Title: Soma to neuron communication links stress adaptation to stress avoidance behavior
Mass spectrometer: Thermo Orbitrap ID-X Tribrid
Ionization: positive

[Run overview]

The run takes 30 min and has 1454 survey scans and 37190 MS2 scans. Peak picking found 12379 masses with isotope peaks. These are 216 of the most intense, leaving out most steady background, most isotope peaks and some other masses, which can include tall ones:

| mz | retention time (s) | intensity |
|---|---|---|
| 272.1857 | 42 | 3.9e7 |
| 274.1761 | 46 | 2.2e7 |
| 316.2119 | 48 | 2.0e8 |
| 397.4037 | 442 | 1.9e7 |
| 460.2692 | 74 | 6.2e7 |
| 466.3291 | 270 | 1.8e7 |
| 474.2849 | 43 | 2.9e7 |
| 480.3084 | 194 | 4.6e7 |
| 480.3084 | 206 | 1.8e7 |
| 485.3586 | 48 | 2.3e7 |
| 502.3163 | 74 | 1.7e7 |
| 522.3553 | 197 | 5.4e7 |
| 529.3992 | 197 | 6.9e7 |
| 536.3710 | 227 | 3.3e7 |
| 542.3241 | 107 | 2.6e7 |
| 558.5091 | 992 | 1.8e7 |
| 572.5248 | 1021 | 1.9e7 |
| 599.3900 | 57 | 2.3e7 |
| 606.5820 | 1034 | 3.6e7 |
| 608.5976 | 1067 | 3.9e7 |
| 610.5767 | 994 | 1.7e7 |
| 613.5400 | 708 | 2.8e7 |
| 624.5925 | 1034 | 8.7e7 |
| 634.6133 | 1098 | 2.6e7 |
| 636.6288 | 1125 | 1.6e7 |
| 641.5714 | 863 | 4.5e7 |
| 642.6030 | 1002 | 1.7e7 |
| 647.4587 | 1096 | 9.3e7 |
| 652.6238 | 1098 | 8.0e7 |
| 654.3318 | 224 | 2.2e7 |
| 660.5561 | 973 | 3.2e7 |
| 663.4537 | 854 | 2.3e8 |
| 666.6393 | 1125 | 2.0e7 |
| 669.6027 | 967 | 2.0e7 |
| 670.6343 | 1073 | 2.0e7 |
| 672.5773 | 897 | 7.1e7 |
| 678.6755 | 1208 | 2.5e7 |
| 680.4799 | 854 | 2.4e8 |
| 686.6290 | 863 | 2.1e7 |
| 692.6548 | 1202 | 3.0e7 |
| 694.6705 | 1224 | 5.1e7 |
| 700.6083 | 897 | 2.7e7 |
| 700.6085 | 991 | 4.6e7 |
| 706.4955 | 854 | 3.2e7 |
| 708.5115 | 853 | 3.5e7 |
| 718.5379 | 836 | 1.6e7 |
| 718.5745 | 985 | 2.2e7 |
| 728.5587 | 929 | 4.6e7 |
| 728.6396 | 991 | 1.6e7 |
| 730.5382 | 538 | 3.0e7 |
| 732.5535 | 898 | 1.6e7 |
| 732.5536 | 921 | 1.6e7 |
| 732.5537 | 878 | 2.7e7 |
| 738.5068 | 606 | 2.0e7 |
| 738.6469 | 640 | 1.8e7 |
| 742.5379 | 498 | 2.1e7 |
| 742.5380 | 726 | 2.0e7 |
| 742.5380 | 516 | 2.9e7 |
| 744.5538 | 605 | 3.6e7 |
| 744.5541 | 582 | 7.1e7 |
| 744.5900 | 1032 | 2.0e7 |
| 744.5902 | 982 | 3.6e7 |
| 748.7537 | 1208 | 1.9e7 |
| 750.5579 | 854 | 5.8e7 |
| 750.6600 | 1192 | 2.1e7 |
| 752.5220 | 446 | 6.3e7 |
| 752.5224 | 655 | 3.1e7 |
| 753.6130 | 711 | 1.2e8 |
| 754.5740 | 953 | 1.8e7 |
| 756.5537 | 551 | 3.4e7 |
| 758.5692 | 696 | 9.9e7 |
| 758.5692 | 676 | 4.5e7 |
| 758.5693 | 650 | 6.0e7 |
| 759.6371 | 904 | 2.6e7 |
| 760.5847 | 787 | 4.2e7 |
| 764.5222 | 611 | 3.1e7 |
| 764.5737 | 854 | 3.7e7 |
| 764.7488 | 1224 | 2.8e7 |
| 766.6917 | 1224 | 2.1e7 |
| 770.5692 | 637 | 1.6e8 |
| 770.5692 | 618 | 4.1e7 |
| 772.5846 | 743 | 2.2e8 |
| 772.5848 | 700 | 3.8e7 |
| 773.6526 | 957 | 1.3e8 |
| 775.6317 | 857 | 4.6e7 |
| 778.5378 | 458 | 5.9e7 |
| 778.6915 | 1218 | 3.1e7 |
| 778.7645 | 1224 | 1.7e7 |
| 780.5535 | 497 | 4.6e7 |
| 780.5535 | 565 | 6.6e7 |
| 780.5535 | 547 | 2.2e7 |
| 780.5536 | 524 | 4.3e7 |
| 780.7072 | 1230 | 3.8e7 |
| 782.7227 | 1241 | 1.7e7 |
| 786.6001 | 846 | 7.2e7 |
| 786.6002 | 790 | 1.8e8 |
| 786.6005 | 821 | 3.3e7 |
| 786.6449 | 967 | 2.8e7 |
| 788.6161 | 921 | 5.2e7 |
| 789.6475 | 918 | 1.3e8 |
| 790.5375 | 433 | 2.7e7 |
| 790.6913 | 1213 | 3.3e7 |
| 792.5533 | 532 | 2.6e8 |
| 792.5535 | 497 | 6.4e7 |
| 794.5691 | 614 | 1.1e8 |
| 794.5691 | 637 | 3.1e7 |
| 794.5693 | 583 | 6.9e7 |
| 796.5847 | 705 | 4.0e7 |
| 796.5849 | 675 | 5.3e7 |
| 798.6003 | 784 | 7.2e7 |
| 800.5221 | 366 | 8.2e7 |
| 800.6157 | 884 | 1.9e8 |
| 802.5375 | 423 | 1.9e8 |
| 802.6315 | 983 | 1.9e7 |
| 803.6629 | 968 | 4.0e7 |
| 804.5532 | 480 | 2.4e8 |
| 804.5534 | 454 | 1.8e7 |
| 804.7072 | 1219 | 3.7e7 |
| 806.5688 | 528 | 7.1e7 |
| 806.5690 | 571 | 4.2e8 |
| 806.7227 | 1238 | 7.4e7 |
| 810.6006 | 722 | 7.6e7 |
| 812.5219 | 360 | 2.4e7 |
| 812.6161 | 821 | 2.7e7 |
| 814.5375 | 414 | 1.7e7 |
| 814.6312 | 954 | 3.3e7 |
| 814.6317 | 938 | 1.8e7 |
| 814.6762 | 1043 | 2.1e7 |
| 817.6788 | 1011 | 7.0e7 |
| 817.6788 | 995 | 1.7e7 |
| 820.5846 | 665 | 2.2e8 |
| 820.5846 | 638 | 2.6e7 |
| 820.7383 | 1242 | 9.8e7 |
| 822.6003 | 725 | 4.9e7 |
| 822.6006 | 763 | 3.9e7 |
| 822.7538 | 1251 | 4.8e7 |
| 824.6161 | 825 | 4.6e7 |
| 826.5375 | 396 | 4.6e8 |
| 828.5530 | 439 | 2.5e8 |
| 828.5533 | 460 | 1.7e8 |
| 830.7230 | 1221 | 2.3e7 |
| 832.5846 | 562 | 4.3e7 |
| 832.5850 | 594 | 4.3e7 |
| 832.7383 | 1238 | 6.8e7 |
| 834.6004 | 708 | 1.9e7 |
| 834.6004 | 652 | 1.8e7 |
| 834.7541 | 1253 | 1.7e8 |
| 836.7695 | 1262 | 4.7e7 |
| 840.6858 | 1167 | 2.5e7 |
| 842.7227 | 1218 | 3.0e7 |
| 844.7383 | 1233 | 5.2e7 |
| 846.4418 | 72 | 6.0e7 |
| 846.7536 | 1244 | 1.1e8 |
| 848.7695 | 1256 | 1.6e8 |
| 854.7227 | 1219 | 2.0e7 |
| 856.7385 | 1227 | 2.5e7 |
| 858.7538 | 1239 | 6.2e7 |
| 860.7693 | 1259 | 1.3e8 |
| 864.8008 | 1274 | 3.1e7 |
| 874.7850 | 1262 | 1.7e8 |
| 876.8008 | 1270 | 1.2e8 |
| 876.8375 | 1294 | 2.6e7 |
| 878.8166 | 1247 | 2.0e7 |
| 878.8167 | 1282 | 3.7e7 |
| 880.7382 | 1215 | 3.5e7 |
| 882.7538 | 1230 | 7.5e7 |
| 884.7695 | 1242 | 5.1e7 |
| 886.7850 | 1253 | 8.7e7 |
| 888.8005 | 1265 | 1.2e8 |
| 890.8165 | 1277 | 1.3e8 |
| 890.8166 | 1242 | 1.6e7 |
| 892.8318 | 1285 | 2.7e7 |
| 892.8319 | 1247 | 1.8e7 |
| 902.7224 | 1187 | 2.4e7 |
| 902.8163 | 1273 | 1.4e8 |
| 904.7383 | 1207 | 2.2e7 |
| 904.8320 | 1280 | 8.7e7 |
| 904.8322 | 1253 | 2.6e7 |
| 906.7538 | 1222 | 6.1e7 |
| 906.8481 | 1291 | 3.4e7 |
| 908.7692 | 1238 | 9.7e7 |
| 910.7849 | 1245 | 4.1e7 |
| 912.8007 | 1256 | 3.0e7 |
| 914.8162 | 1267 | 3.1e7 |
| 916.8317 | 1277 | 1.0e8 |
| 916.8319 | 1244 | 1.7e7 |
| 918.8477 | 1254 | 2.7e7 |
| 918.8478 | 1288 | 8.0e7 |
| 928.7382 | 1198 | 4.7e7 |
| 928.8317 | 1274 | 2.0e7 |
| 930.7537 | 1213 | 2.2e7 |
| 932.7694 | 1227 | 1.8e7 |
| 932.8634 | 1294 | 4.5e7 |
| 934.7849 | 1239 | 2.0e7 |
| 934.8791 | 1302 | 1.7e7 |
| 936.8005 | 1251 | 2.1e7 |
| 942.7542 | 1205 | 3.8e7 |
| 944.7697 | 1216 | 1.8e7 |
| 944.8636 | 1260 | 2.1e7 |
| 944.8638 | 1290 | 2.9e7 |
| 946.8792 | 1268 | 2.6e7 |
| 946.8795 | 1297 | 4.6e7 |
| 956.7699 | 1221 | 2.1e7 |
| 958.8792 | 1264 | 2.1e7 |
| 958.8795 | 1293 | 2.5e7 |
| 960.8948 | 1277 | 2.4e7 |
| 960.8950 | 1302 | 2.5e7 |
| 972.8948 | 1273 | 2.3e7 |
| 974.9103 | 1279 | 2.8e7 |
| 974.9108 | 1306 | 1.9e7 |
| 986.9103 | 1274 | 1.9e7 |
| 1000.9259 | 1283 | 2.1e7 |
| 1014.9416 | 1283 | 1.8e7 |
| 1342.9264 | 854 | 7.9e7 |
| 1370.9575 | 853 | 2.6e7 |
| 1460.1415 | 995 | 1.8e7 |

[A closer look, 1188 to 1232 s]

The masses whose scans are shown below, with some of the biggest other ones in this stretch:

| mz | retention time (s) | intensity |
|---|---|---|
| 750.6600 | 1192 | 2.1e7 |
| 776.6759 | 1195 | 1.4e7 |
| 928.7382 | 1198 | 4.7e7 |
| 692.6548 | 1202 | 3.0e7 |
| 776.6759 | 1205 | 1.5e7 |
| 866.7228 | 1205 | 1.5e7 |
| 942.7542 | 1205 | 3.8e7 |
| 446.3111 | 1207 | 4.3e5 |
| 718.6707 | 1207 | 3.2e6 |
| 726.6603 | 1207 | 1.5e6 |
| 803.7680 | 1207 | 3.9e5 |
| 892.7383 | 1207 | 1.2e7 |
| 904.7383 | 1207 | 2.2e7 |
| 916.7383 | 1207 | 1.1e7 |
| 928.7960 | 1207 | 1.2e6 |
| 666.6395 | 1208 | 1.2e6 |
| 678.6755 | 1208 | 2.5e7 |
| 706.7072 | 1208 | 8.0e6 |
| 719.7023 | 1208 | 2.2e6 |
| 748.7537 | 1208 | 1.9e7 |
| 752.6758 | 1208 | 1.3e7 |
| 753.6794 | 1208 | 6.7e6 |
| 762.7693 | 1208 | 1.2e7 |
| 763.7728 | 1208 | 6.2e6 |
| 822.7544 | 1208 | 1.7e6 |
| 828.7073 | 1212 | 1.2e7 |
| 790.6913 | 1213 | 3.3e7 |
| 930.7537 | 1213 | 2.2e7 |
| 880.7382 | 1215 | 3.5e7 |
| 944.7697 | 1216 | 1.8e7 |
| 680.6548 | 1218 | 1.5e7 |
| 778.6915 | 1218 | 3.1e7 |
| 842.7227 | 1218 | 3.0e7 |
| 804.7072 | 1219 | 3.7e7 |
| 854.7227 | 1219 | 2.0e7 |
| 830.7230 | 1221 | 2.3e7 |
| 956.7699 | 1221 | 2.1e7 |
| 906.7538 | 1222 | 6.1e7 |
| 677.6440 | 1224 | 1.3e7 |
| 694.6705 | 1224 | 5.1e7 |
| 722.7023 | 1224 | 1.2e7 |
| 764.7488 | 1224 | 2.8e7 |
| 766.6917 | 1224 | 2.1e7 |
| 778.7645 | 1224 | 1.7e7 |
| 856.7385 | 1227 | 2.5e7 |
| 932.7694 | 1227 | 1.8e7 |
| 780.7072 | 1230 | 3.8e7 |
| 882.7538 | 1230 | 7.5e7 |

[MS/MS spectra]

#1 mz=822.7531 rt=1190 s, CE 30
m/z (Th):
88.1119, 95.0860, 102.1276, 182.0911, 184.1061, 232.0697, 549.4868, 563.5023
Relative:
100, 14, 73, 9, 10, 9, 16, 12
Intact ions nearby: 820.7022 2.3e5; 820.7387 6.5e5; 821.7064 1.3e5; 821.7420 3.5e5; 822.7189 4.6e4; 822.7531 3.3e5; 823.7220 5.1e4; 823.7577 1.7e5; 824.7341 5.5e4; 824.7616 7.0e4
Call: Best ion formula, uncertain: C51H100NO6+. (p = 0.86). Class: Glycerolipids.
Fragment ions: m/z 95.0860 C7H11+; m/z 549.4868 C35H65O4+; m/z 563.5023 C36H67O4+

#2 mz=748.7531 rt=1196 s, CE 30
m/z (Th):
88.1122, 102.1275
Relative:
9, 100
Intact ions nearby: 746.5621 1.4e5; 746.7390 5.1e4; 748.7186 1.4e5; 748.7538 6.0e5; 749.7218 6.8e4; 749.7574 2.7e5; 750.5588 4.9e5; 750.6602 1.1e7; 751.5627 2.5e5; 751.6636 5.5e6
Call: Best ion formula, uncertain: C49H98NO3+. A better scan would help confirm this. (p = 0.71).
Fragment ions: m/z 88.1122 C5H14N+; m/z 102.1275 C6H16N+

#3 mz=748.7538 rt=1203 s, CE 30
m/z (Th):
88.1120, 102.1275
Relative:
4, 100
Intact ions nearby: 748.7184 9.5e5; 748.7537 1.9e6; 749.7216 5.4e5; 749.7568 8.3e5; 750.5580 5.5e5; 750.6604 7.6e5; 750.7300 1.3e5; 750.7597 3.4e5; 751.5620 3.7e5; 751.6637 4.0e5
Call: Best ion formula, uncertain: C49H98NO3+. (p = 0.72).
Fragment ions: m/z 88.1120 C5H14N+; m/z 102.1275 C6H16N+

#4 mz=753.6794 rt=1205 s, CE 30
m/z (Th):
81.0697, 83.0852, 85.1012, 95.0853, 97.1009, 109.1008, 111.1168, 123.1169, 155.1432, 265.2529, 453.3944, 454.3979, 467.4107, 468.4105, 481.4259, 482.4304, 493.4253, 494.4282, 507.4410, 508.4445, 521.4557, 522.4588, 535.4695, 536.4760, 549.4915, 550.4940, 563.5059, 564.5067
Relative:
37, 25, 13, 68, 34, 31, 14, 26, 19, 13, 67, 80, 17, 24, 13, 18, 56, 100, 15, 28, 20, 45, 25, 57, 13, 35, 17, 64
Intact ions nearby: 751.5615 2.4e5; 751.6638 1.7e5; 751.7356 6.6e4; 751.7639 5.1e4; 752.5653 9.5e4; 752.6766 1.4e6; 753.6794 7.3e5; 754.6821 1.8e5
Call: Composition C46H90NO6+; not identified further. The selected precursor is its M+1 isotope peak.

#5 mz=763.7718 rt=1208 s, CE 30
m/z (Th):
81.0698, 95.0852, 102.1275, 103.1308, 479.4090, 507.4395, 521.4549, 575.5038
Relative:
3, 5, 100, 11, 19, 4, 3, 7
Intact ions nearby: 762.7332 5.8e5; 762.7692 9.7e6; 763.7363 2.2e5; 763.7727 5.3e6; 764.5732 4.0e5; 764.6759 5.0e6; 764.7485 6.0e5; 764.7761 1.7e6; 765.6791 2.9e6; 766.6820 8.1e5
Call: Fragments with one fitting formula: 102.1275 C6H16N+, 95.0852 C7H11+.

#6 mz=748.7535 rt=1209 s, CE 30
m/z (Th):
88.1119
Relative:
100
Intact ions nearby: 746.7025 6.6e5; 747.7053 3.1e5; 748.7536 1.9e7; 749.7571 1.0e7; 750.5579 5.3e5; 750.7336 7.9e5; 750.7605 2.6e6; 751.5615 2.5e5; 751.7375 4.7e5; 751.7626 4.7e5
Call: Best ion formula, uncertain: C49H98NO3+. A better scan would help confirm this. (p = 0.71).
Fragment ions: m/z 88.1119 C5H14N+

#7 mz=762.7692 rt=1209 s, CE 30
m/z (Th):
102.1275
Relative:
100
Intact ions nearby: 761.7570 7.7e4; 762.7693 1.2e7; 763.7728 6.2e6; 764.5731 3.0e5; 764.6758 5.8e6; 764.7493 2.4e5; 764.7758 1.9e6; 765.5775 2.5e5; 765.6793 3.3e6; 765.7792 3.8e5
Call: Best ion formula, uncertain: C50H100NO3+. A better scan would help confirm this. (p = 0.83).
Fragment ions: m/z 102.1275 C6H16N+

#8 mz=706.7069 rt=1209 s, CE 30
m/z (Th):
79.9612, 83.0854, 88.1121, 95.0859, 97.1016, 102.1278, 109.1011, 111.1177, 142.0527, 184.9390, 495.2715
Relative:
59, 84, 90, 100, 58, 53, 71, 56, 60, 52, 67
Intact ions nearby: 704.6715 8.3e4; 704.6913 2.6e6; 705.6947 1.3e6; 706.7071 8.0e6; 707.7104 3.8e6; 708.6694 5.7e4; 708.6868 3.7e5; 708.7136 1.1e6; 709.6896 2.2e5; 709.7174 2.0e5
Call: Best ion formula, uncertain: C46H92NO3+. Another ion of the same compound would help confirm this. (p = 0.77).
Fragment ions: m/z 83.0854 C6H11+; m/z 88.1121 C5H14N+; m/z 95.0859 C7H11+; m/z 97.1016 C7H13+; m/z 102.1278 C6H16N+; m/z 109.1011 C8H13+

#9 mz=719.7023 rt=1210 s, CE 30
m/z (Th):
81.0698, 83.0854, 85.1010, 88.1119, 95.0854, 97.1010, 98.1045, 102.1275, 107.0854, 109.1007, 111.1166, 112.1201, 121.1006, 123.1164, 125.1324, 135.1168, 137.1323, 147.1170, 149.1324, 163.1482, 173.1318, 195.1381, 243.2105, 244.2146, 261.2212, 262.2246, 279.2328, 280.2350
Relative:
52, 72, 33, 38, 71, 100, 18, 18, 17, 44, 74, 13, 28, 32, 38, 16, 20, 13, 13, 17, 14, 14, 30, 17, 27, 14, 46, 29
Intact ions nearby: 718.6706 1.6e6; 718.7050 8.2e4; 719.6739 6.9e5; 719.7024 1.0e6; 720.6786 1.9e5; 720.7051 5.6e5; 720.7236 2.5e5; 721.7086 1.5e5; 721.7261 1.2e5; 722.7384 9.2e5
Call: Fragments with one fitting formula: 173.1318 C13H17+, 163.1482 C12H19+, 149.1324 C11H17+, 147.1170 C11H15+, 137.1323 C10H17+, 135.1168 C10H15+, 125.1324 C9H17+, 123.1164 C9H15+, 121.1006 C9H13+, 111.1166 C8H15+, 109.1007 C8H13+, 107.0854 C8H11+, 102.1275 C6H16N+, 97.1010 C7H13+, 95.0854 C7H11+, 88.1119 C5H14N+, 85.1010 C6H13+, 83.0854 C6H11+, 81.0698 C6H9+. Formula candidates: C46H91N2O3+ 0.30.

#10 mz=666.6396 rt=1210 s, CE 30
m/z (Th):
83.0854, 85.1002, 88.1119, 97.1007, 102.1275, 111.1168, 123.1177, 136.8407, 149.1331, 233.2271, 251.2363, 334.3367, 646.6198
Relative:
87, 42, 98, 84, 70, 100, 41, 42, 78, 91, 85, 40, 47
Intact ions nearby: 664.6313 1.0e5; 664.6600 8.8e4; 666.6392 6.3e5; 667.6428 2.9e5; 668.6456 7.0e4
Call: Best ion formula, uncertain: C42H84NO4+. (p = 0.80).
Fragment ions: m/z 83.0854 C6H11+; m/z 85.1002 C6H13+; m/z 97.1007 C7H13+; m/z 111.1168 C8H15+; m/z 149.1331 C11H17+; m/z 251.2363 C17H31O+

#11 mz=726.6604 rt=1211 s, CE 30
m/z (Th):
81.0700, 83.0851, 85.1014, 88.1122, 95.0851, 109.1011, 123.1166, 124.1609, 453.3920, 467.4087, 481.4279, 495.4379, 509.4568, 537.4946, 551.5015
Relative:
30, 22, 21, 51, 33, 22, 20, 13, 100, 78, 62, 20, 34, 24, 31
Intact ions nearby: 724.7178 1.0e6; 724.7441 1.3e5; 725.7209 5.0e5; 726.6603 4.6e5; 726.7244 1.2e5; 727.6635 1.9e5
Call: Composition C44H88NO6+; not identified further. (p = 1.00). Class: Glycerolipids.
Fragment ions: m/z 81.0700 C6H9+; m/z 83.0851 C6H11+; m/z 85.1014 C6H13+; m/z 95.0851 C7H11+; m/z 109.1011 C8H13+; m/z 123.1166 C9H15+; m/z 453.3920 C28H53O4+; m/z 467.4087 C29H55O4+; m/z 509.4568 C32H61O4+; m/z 551.5015 C35H67O4+

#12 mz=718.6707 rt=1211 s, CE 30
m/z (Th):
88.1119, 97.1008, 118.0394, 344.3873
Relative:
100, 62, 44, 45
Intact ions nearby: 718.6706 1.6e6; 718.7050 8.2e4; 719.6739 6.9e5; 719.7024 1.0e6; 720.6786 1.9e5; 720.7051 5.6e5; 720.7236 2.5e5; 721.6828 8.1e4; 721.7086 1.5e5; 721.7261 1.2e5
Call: Composition C46H88NO4+; not identified further. A better scan would help confirm this. (p = 0.96).
Fragment ions: m/z 97.1008 C7H13+

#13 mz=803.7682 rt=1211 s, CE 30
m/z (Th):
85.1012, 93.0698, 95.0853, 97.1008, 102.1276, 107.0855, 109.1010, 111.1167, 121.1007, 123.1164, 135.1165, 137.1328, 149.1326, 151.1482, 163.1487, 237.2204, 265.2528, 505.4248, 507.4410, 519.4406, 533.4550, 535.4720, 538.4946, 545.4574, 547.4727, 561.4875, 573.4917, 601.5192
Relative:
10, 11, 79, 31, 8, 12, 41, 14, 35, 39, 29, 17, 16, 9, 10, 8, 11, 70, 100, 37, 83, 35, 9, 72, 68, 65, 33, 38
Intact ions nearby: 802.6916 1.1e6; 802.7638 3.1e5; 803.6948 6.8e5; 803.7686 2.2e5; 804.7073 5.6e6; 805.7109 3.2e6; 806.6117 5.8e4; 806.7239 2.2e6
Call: Fragments with one fitting formula: 151.1482 C11H19+, 149.1326 C11H17+, 135.1165 C10H15+, 123.1164 C9H15+, 121.1007 C9H13+, 111.1167 C8H15+, 109.1010 C8H13+, 107.0855 C8H11+, 102.1276 C6H16N+, 97.1008 C7H13+, 95.0853 C7H11+, 93.0698 C7H9+, 85.1012 C6H13+. The spectrum may be mixed.

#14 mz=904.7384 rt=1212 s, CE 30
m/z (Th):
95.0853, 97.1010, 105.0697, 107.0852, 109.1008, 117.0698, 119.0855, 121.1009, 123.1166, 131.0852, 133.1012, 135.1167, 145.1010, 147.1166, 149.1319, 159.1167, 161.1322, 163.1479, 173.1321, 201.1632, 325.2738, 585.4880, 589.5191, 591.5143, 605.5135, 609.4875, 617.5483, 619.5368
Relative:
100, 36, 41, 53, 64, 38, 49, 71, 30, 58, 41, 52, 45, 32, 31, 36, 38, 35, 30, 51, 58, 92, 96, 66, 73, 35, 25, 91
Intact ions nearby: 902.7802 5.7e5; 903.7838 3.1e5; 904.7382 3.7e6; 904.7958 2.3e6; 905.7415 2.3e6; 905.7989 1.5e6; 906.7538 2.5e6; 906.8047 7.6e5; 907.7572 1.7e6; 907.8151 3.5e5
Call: Best ion formula, uncertain: C58H98NO6+.
Fragment ions: m/z 95.0853 C7H11+; m/z 97.1010 C7H13+; m/z 105.0697 C8H9+; m/z 107.0852 C8H11+; m/z 109.1008 C8H13+; m/z 117.0698 C9H9+; m/z 119.0855 C9H11+; m/z 121.1009 C9H13+; m/z 123.1166 C9H15+; m/z 131.0852 C10H11+; m/z 133.1012 C10H13+; m/z 135.1167 C10H15+; m/z 145.1010 C11H13+; m/z 147.1166 C11H15+; m/z 149.1319 C11H17+; m/z 159.1167 C12H15+; m/z 161.1322 C12H17+; m/z 163.1479 C12H19+; m/z 173.1321 C13H17+; m/z 201.1632 C15H21+; m/z 325.2738 C20H37O3+; m/z 585.4880 C38H65O4+; m/z 589.5191 C38H69O4+; m/z 591.5143 C41H67O2+; m/z 605.5135 C38H69O5+; m/z 609.4875 C40H65O4+; m/z 617.5483 C40H73O4+

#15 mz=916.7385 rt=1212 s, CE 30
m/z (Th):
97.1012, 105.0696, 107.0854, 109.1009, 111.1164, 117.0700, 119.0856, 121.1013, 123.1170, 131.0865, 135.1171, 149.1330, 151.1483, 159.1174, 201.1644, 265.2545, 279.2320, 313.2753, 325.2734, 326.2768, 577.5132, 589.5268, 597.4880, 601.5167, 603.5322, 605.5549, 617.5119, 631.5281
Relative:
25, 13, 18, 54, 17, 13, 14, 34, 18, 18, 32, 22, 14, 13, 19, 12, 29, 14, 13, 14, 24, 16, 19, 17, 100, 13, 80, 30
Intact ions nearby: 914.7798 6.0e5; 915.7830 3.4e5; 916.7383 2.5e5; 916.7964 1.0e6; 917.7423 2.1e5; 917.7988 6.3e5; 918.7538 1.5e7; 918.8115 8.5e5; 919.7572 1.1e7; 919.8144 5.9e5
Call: Best ion formula, uncertain: C59H98NO6+. The spectrum may be mixed.
Fragment ions: m/z 97.1012 C7H13+; m/z 105.0696 C8H9+; m/z 107.0854 C8H11+; m/z 109.1009 C8H13+; m/z 111.1164 C8H15+; m/z 117.0700 C9H9+; m/z 119.0856 C9H11+; m/z 121.1013 C9H13+; m/z 123.1170 C9H15+; m/z 135.1171 C10H15+; m/z 149.1330 C11H17+; m/z 151.1483 C11H19+; m/z 159.1174 C12H15+; m/z 201.1644 C15H21+; m/z 279.2320 C18H31O2+; m/z 313.2753 C22H35N+•; m/z 325.2734 C20H37O3+; m/z 597.4880 C39H65O4+; m/z 601.5167 C39H69O4+; m/z 603.5322 C39H71O4+; m/z 617.5119 C39H69O5+; m/z 631.5281 C40H71O5+

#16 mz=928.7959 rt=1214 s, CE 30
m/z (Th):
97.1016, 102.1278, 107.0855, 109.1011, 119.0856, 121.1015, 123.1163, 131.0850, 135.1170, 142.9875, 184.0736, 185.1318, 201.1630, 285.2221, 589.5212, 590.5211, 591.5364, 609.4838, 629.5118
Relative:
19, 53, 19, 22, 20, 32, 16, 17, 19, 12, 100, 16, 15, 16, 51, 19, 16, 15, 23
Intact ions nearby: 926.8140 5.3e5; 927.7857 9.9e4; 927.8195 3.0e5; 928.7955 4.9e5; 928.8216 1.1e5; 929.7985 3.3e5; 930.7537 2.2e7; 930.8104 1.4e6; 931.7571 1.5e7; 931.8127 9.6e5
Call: Fragments with one fitting formula: 135.1170 C10H15+, 131.0850 C10H11+, 123.1163 C9H15+, 119.0856 C9H11+, 109.1011 C8H13+, 107.0855 C8H11+, 102.1278 C6H16N+.

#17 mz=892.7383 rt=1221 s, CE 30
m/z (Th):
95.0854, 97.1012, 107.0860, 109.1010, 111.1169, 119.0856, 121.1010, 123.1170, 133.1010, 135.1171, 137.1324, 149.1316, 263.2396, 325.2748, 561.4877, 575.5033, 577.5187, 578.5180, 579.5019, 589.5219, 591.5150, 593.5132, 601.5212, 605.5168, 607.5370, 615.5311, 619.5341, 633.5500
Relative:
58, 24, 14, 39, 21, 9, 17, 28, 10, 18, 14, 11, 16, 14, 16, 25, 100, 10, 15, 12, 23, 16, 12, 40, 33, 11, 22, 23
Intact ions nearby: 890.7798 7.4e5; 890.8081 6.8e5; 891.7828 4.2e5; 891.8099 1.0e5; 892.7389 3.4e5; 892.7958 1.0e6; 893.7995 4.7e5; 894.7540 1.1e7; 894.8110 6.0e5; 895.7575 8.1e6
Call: Best ion formula, uncertain: C57H98NO6+. (p = 0.67) The spectrum may be mixed.
Fragment ions: m/z 95.0854 C7H11+; m/z 97.1012 C7H13+; m/z 107.0860 C8H11+; m/z 109.1010 C8H13+; m/z 111.1169 C8H15+; m/z 119.0856 C9H11+; m/z 121.1010 C9H13+; m/z 123.1170 C9H15+; m/z 133.1010 C10H13+; m/z 135.1171 C10H15+; m/z 137.1324 C10H17+; m/z 149.1316 C11H17+; m/z 561.4877 C36H65O4+; m/z 575.5033 C37H67O4+; m/z 577.5187 C37H69O4+; m/z 589.5219 C41H67NO+•; m/z 593.5132 C37H69O5+; m/z 601.5212 C42H67NO+•; m/z 605.5168 C41H67NO2+•

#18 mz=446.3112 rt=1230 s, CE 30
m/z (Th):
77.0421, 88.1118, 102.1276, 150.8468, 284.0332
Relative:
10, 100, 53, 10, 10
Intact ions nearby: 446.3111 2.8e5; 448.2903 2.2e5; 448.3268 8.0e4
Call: Fragments with one fitting formula: 102.1276 C6H16N+, 88.1118 C5H14N+. Formula candidates: C23H44NO7+ 0.35.

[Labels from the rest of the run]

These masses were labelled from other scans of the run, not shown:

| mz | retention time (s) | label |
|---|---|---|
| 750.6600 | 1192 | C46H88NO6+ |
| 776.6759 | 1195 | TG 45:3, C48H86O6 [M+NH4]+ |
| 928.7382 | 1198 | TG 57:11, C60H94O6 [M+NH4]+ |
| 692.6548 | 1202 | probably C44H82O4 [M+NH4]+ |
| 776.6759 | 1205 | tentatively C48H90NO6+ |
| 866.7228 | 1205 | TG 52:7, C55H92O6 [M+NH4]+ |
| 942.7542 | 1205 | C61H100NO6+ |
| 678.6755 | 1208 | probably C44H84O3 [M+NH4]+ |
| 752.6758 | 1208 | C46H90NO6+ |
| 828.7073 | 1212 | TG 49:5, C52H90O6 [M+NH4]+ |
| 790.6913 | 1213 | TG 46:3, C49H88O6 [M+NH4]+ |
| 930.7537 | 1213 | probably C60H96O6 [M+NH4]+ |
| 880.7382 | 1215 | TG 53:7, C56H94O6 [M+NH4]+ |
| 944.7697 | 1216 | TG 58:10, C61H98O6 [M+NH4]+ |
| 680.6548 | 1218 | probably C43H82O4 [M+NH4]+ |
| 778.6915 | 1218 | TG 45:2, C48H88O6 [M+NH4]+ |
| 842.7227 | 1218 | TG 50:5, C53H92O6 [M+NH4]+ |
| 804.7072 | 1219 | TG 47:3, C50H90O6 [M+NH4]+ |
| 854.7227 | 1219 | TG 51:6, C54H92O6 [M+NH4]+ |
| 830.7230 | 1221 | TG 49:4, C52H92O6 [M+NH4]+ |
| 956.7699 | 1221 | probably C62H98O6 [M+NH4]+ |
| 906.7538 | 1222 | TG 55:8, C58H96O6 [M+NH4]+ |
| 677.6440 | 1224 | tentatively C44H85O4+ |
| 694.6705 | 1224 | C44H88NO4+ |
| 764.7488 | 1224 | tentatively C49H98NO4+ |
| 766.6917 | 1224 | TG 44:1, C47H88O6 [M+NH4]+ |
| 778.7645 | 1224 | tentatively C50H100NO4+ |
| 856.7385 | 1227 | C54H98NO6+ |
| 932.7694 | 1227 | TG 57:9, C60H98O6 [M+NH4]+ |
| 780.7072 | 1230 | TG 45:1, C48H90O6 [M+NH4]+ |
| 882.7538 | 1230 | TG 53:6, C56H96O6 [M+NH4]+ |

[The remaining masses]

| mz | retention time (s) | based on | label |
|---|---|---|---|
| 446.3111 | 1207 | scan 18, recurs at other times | unknown (perhaps background, or a peak's tail) |
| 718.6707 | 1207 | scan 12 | probably C46H88NO4+ |
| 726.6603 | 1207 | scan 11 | C44H88NO6+ |
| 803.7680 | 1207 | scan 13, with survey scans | probably an isotope peak of 802.7643 |
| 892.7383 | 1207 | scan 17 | tentatively C57H98NO6+ (the spectrum may be mixed) |
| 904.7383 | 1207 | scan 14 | tentatively C58H98NO6+ |
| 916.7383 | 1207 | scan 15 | tentatively C59H98NO6+ (the spectrum may be mixed) |
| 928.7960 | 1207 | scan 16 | unknown |
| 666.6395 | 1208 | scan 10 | tentatively C42H84NO4+ |
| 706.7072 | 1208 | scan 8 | tentatively C46H92NO3+ |
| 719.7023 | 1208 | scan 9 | unknown |
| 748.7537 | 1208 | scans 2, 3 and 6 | tentatively C49H98NO3+ |
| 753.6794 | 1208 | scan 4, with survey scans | probably an isotope peak of 752.6758 |
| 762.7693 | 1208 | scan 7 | tentatively C50H100NO3+ |
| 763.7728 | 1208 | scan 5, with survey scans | probably an isotope peak of 762.7693 |
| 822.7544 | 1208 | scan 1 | tentatively C51H100NO6+ |
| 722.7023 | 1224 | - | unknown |